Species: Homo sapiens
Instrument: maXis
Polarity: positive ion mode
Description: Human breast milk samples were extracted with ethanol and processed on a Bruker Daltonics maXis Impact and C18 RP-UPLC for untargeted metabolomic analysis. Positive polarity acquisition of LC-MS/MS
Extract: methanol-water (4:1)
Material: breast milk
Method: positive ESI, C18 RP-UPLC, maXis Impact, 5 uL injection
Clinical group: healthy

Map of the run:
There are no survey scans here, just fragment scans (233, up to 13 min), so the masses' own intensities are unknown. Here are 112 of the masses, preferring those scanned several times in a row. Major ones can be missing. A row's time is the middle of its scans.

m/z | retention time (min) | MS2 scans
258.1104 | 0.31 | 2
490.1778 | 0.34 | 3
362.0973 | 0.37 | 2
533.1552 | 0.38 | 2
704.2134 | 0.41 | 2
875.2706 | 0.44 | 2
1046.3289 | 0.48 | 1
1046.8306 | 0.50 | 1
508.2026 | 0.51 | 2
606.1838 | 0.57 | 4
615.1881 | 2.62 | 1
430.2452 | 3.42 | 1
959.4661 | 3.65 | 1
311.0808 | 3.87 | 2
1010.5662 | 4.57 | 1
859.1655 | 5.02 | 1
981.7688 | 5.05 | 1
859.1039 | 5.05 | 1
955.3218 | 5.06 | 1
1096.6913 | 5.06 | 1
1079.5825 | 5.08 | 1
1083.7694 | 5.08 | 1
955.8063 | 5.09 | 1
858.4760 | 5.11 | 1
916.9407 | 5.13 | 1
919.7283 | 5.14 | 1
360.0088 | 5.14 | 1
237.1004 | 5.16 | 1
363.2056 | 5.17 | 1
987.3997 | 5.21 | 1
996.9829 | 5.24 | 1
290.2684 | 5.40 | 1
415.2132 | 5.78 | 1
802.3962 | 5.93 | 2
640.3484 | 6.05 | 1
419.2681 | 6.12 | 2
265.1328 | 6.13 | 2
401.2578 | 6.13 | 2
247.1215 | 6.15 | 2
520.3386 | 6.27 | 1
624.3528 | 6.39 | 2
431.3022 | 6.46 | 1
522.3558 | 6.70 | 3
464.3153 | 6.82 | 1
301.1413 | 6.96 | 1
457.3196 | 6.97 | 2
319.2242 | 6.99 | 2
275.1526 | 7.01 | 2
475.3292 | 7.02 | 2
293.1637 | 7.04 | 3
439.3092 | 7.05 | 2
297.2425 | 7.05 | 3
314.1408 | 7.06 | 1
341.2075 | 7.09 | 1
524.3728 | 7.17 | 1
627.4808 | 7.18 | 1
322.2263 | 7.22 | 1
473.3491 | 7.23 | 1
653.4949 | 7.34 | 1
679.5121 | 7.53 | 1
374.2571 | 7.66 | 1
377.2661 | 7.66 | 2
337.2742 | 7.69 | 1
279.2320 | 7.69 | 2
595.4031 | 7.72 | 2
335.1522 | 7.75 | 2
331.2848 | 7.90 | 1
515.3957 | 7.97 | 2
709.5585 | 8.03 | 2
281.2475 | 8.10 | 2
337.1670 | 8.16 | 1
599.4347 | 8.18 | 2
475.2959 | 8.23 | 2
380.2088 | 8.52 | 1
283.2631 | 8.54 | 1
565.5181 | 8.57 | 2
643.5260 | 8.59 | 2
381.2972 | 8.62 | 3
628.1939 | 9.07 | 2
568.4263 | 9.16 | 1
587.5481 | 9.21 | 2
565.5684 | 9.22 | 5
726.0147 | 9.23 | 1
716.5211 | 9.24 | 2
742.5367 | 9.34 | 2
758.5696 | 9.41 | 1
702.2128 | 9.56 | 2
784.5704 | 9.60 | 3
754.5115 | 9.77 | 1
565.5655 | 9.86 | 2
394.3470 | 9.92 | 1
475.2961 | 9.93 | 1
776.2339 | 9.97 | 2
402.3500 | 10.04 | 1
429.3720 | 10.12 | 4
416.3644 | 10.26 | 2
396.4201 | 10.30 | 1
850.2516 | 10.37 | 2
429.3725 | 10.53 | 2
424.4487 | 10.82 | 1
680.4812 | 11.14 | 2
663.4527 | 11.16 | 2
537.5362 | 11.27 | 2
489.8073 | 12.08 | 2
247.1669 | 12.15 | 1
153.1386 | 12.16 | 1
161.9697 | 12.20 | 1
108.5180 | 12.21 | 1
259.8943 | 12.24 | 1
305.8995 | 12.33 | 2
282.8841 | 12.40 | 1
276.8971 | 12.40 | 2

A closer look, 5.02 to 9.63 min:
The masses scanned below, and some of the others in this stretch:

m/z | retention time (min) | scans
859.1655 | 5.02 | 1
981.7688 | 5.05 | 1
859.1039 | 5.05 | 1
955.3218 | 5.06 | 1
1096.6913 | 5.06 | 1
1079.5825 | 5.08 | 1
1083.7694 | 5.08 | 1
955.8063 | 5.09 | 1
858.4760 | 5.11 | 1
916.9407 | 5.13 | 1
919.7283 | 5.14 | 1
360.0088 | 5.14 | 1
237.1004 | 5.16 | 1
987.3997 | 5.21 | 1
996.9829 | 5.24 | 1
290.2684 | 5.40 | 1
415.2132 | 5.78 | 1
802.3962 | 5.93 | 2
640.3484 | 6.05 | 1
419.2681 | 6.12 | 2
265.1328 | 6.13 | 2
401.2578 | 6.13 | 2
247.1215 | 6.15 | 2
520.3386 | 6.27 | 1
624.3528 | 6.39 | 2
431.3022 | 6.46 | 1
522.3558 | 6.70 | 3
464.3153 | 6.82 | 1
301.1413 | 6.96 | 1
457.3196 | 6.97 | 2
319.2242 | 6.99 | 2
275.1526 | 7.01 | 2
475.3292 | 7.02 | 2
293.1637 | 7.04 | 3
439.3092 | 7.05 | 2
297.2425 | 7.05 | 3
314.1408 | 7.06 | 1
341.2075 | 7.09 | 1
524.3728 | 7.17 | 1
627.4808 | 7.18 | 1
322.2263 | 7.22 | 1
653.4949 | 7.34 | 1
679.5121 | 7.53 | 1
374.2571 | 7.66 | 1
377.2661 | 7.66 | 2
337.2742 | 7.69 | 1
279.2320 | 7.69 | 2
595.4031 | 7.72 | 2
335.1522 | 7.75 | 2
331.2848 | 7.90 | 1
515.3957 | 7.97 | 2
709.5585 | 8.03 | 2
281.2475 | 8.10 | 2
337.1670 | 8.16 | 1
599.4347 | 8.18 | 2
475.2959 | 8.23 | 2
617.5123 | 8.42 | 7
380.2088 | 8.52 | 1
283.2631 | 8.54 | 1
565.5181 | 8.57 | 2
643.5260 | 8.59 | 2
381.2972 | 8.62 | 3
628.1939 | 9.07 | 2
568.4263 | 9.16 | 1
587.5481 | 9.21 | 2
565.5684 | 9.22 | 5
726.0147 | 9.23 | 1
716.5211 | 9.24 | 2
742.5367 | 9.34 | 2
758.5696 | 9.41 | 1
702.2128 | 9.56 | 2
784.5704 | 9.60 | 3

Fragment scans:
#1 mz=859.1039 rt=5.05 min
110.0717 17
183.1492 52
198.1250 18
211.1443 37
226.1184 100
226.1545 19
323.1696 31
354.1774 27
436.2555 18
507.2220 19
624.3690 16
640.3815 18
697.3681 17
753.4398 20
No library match. Formula: undetermined.

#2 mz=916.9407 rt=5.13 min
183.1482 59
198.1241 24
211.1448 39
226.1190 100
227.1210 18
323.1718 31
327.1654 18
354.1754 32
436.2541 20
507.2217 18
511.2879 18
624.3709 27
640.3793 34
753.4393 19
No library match. Formula: undetermined.

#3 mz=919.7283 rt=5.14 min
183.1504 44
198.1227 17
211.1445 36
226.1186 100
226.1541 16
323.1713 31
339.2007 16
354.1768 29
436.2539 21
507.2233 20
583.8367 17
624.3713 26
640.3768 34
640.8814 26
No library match. Formula: undetermined.

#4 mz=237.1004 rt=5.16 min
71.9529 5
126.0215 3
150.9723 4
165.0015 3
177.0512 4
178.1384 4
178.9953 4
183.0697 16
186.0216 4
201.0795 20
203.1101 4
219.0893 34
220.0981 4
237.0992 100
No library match. Formula: undetermined. Mass differences fit H2O to 219.0893, 2 H2O to 201.0795, 3 H2O to 183.0697.

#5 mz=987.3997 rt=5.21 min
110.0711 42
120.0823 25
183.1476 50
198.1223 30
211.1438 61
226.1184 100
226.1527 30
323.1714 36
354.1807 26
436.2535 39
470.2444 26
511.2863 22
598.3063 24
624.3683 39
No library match. Formula: undetermined. Small ions: 110.0711 C5H8N3+. Possible markers: 110.0711 (histidine immonium).

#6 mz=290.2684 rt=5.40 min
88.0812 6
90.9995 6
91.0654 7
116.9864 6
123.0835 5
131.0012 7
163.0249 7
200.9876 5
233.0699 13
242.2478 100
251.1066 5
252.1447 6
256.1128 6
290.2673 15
Ion formula probably C16H36NO3+. This scan alone may not settle the call. Confidence 0.88.
Annotated peaks:
242.2478 = C15H32NO+
290.2673 = C16H36NO3+ precursor

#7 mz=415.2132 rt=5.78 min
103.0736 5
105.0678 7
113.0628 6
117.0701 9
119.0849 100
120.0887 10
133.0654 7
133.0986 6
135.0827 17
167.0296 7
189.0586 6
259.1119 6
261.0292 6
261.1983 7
C24H31O6+; most likely C24H30O6 as [M+H]+. No structure assigned. This scan alone may not settle the call. Confidence 0.71.
Chance of each structure:
20% Dimethyldibenzylidene sorbitol, Cc1ccc(C2OC3COC(c4ccc(C)c(C)c4)OC3C(C(O)CO)O2)cc1C as [M+H]+
7% Gelomulide O, CC(=O)OC1CC(OC(C)=O)C2(C)C(CCC34OC3C3=C(C)C(=O)OC3CC42)C1(C)C as [M+H-H2O]+
73% something else
Annotated peaks:
117.0701 = C9H9+
119.0849 = C9H11+
133.0654 = C9H9O+

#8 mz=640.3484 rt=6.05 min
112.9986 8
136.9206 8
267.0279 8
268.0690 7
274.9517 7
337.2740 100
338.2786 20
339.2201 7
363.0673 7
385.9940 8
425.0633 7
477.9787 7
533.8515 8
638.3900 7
The ion is C29H55NO12P+. This scan alone may not settle the call. Confidence 0.92.
Annotated peaks:
337.2740 = C21H37O3+
363.0673 = C10H20O12P+

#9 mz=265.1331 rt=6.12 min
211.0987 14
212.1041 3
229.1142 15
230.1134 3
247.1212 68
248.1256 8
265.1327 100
Ion formula probably C17H17N2O+. This scan alone may not settle the call.

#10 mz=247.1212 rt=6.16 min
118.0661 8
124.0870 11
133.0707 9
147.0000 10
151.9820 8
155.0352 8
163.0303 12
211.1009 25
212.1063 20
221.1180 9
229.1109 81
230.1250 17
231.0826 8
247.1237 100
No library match. Formula: undetermined. Mass differences fit H2O to 229.1109, 2 H2O to 211.1009.

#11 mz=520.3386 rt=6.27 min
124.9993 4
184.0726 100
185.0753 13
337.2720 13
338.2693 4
Likely the lipid LPC 18:2 (C26H50NO7P, [M+H]+). Confidence 0.81.
Annotated peaks:
184.0726 = C5H15NO4P+
337.2720 = C21H37O3+

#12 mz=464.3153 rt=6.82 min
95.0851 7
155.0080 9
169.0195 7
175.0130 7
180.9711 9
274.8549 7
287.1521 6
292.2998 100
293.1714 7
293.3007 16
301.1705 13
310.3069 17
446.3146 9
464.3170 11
A weak lead: LPE O-18:2, C23H46NO6P, [M+H]+. This scan alone may not settle the call. Confidence 0.60.
Annotated peaks:
95.0851 = C7H11+
292.2998 = C20H38N+
464.3170 = C23H47NO6P+ precursor

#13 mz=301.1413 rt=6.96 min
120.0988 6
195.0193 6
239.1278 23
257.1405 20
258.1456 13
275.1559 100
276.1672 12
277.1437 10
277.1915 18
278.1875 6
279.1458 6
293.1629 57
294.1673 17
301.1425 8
The ion is C16H22NaO4+. This ion alone may not settle the call. Some main peaks are unassigned, so the spectrum may be mixed.

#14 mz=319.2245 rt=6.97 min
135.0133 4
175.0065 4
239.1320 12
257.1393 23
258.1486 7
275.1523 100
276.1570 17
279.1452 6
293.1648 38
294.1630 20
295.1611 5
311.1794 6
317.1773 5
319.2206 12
Ion formula probably C18H32NaO3+. This ion alone may not settle the call. Some main peaks are unassigned, so the spectrum may be mixed.

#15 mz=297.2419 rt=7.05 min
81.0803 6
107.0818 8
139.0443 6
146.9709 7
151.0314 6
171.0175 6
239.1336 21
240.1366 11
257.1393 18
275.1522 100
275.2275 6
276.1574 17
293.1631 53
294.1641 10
Ion formula probably C18H33O3+. This scan alone may not settle the call. Some main peaks are unassigned, so the spectrum may be mixed.

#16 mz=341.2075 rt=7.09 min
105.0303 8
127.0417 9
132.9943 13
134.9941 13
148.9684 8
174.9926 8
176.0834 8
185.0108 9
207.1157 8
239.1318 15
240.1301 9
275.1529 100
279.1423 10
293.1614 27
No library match. Tentative formulas, best first: C17H29N2O5+ 0.08.

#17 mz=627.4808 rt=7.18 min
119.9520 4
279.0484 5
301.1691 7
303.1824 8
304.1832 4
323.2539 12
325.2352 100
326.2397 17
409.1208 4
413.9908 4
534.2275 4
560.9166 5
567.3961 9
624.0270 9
Ion formula probably C34H68NaO8+. This scan alone may not settle the call. Confidence 0.74.
Annotated peaks:
323.2539 = C18H36NaO3+
325.2352 = C17H34NaO4+

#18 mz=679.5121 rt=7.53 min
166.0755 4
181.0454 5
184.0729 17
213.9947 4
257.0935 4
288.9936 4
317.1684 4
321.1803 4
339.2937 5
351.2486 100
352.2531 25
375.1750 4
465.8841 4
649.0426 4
Ion formula probably C38H72NaO8+. This scan alone may not settle the call.

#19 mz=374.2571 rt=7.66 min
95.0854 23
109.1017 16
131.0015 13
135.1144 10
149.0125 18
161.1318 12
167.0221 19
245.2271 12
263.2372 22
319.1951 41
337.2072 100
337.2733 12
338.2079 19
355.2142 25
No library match. Formula: undetermined. Small ions: 161.1318 C12H17+, 109.1017 C8H13+, 95.0854 C7H11+.

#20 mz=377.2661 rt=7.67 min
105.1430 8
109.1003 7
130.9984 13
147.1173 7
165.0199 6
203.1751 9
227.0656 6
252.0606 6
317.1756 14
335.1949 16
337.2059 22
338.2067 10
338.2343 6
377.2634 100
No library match. Formula: undetermined. Small ions: 147.1173 C11H15+.

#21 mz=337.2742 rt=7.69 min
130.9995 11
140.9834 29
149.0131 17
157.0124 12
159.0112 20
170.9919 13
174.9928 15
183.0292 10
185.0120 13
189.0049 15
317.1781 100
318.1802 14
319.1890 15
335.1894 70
Ion formula probably C21H37O3+. This scan alone may not settle the call. Some main peaks are unassigned, so the spectrum may be mixed.

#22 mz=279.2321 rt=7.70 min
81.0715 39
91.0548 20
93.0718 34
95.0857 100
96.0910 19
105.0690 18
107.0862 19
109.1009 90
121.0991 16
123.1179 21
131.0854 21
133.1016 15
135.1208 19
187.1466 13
The ion is C18H31O2+. This scan alone may not settle the call. Confidence 0.98.
Annotated peaks:
91.0548 = C7H7+
95.0857 = C7H11+
105.0690 = C8H9+
107.0862 = C8H11+
109.1009 = C8H13+
131.0854 = C10H11+
133.1016 = C10H13+

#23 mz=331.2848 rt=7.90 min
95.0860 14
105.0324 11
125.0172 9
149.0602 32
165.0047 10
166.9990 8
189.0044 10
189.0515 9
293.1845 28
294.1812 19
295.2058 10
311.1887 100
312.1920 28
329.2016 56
The ion is C19H39O4+. This scan alone may not settle the call. Some main peaks are unassigned, so the spectrum may be mixed.

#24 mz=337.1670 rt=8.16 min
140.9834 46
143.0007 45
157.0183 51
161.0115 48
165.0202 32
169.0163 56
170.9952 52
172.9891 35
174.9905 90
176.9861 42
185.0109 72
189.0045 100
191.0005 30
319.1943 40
Reads as metal adduct ion. This scan alone may not settle the call. Confidence 0.68.

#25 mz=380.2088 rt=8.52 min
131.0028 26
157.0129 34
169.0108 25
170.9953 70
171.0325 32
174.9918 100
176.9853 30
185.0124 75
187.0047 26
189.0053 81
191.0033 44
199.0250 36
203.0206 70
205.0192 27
Reads as metal adduct ion. Confidence 0.60.

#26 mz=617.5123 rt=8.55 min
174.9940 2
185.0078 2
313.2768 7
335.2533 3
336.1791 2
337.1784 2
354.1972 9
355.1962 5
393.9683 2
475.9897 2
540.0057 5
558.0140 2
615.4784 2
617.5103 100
The ion is C37H70NaO5+. This scan alone may not settle the call.

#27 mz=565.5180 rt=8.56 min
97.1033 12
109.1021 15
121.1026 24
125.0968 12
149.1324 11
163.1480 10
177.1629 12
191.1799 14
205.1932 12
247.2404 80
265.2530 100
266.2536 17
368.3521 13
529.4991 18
The ion is C36H69O4+. Confidence 0.97. Likely class: Fatty Acyls. This scan alone may not settle the call.
Annotated peaks:
109.1021 = C8H13+
125.0968 = C8H13O+
149.1324 = C11H17+
163.1480 = C12H19+
177.1629 = C13H21+
191.1799 = C14H23+
265.2530 = C18H33O+
529.4991 = C36H65O2+

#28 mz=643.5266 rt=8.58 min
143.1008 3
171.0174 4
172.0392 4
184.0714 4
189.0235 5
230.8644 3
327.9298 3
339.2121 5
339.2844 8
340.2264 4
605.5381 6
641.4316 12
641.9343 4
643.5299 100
Ion formula probably C39H72NaO5+. This scan alone may not settle the call.

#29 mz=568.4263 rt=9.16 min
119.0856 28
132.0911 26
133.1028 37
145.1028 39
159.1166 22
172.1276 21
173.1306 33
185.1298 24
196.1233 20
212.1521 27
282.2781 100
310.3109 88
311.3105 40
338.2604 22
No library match. Formula: undetermined. Small ions: 159.1166 C12H15+, 119.0856 C9H11+.

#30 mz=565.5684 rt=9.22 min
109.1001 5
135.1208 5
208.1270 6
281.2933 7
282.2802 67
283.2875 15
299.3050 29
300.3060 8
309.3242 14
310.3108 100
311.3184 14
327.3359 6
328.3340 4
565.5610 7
Likely N-[2-(hexadecanoylamino)ethyl]octadecanamide, CCCCCCCCCCCCCCCCCC(=O)NCCNC(=O)CCCCCCCCCCCCCCC or a close isomer (C36H72N2O2, [M+H]+). Confidence 0.77. Likely class: Fatty Acyls.
Annotated peaks:
282.2802 = C18H36NO+
299.3050 = C18H39N2O+
310.3108 = C20H40NO+
327.3359 = C20H43N2O+
565.5610 = C36H73N2O2+ precursor

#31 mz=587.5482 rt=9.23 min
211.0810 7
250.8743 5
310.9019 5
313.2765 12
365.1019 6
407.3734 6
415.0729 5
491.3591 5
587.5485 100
Comes out with scan 30, and together they fit one molecule, C36H72N2O2, as [M+H]+ there and [M+Na]+ here. So this ion is probably C36H72N2NaO2+.

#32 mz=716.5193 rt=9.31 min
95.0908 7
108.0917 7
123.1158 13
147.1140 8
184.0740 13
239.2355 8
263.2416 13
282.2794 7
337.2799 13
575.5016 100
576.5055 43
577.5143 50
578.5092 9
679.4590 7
Ion formula probably C39H75NO8P+. Confidence 0.80. Likely class: Glycerophospholipids.
Annotated peaks:
184.0740 = C5H15NO4P+
282.2794 = C18H36NO+
575.5016 = C37H67O4+

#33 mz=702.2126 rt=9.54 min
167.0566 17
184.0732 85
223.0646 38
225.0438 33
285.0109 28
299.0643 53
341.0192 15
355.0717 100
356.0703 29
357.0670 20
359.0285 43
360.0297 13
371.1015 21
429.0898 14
Reads as siloxane background ion. Confidence 0.95.

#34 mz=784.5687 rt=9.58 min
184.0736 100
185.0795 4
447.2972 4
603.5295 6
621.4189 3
Tentatively arachidonoyl monothiophosphatidylcholine, CCCCCC=CCC=CCC=CCC=CCCCC(=O)SC(COCCCCCCCCCCCCCCCC)COP(=O)(O)OCC[N+](C)(C)C or a related isomer (C44H83NO6PS, [M]+). This scan alone may not settle the call. Confidence 0.68.
Annotated peaks:
184.0736 = C5H15NO4P+

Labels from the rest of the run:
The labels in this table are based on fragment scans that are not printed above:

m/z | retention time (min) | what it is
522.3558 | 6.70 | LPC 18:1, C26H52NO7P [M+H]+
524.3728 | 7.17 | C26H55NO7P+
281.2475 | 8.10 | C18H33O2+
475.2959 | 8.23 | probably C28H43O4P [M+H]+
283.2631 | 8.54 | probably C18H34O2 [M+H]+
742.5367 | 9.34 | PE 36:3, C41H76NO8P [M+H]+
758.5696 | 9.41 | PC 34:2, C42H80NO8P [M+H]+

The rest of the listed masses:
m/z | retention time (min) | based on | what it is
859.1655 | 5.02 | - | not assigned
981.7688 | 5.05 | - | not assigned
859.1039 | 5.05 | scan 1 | not assigned
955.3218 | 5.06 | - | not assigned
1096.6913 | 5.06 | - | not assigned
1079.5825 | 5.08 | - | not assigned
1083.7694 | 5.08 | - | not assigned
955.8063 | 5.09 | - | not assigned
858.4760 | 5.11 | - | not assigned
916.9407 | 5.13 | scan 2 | not assigned
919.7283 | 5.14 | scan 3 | not assigned
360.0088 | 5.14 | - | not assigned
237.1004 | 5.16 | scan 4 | not assigned
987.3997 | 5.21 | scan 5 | not assigned
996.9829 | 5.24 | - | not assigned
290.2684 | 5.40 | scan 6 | tentatively C16H36NO3+
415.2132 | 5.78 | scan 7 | probably C24H30O6 [M+H]+
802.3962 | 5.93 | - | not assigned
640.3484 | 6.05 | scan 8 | probably C29H55NO12P+
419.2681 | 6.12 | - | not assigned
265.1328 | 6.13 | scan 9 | tentatively C17H17N2O+
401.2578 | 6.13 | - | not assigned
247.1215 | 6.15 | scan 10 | not assigned
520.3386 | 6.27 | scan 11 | likely LPC 18:2, C26H50NO7P [M+H]+
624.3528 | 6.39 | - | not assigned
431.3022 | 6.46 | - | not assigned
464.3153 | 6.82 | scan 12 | tentatively LPE O-18:2, C23H46NO6P [M+H]+
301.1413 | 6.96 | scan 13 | probably C16H22NaO4+ (the spectrum may be mixed)
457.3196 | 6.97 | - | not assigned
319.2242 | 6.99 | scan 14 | tentatively C18H32NaO3+ (the spectrum may be mixed)
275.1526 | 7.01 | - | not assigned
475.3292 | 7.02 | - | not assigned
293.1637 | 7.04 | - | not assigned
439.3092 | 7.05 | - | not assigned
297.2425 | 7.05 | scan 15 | tentatively C18H33O3+ (the spectrum may be mixed)
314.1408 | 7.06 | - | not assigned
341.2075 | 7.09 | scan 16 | not assigned
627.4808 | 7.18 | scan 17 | tentatively C34H68NaO8+
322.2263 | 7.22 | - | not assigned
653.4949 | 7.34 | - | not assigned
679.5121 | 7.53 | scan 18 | tentatively C38H72NaO8+
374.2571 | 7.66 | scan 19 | not assigned
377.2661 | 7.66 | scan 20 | not assigned
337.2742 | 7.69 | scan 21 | tentatively C21H37O3+ (the spectrum may be mixed)
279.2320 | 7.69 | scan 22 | probably C18H31O2+
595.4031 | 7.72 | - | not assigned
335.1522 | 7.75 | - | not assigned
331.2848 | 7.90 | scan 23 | probably C19H39O4+ (the spectrum may be mixed)
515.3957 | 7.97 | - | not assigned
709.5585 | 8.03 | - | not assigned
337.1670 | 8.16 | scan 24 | probably a metal adduct ion
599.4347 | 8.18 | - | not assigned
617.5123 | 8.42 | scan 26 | probably C37H70NaO5+
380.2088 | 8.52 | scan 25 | probably a metal adduct ion
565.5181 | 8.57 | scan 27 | probably C36H69O4+
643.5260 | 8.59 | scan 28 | tentatively C39H72NaO5+
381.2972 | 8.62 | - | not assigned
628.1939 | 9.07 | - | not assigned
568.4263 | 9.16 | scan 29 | not assigned
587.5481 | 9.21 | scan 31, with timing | probably [M+Na]+ of the molecule that gives 565.5684 (likely N-[2-(hexadecanoylamino)ethyl]octadecanamide or an isomer), usually a lab contaminant
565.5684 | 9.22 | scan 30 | likely N-[2-(hexadecanoylamino)ethyl]octadecanamide or an isomer, C36H72N2O2 [M+H]+, usually a lab contaminant
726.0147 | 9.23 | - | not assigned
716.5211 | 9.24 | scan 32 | tentatively C39H75NO8P+
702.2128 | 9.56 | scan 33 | probably a siloxane background ion
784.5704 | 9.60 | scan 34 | tentatively arachidonoyl monothiophosphatidylcholine or an isomer, C44H83NO6PS [M]+

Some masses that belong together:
- At 9.22 min, 2 masses probably come from one molecule, likely N-[2-(hexadecanoylamino)ethyl]octadecanamide or an isomer (C36H72N2O2), usually a lab contaminant: 565.5684 [M+H]+ and 587.5481 [M+Na]+.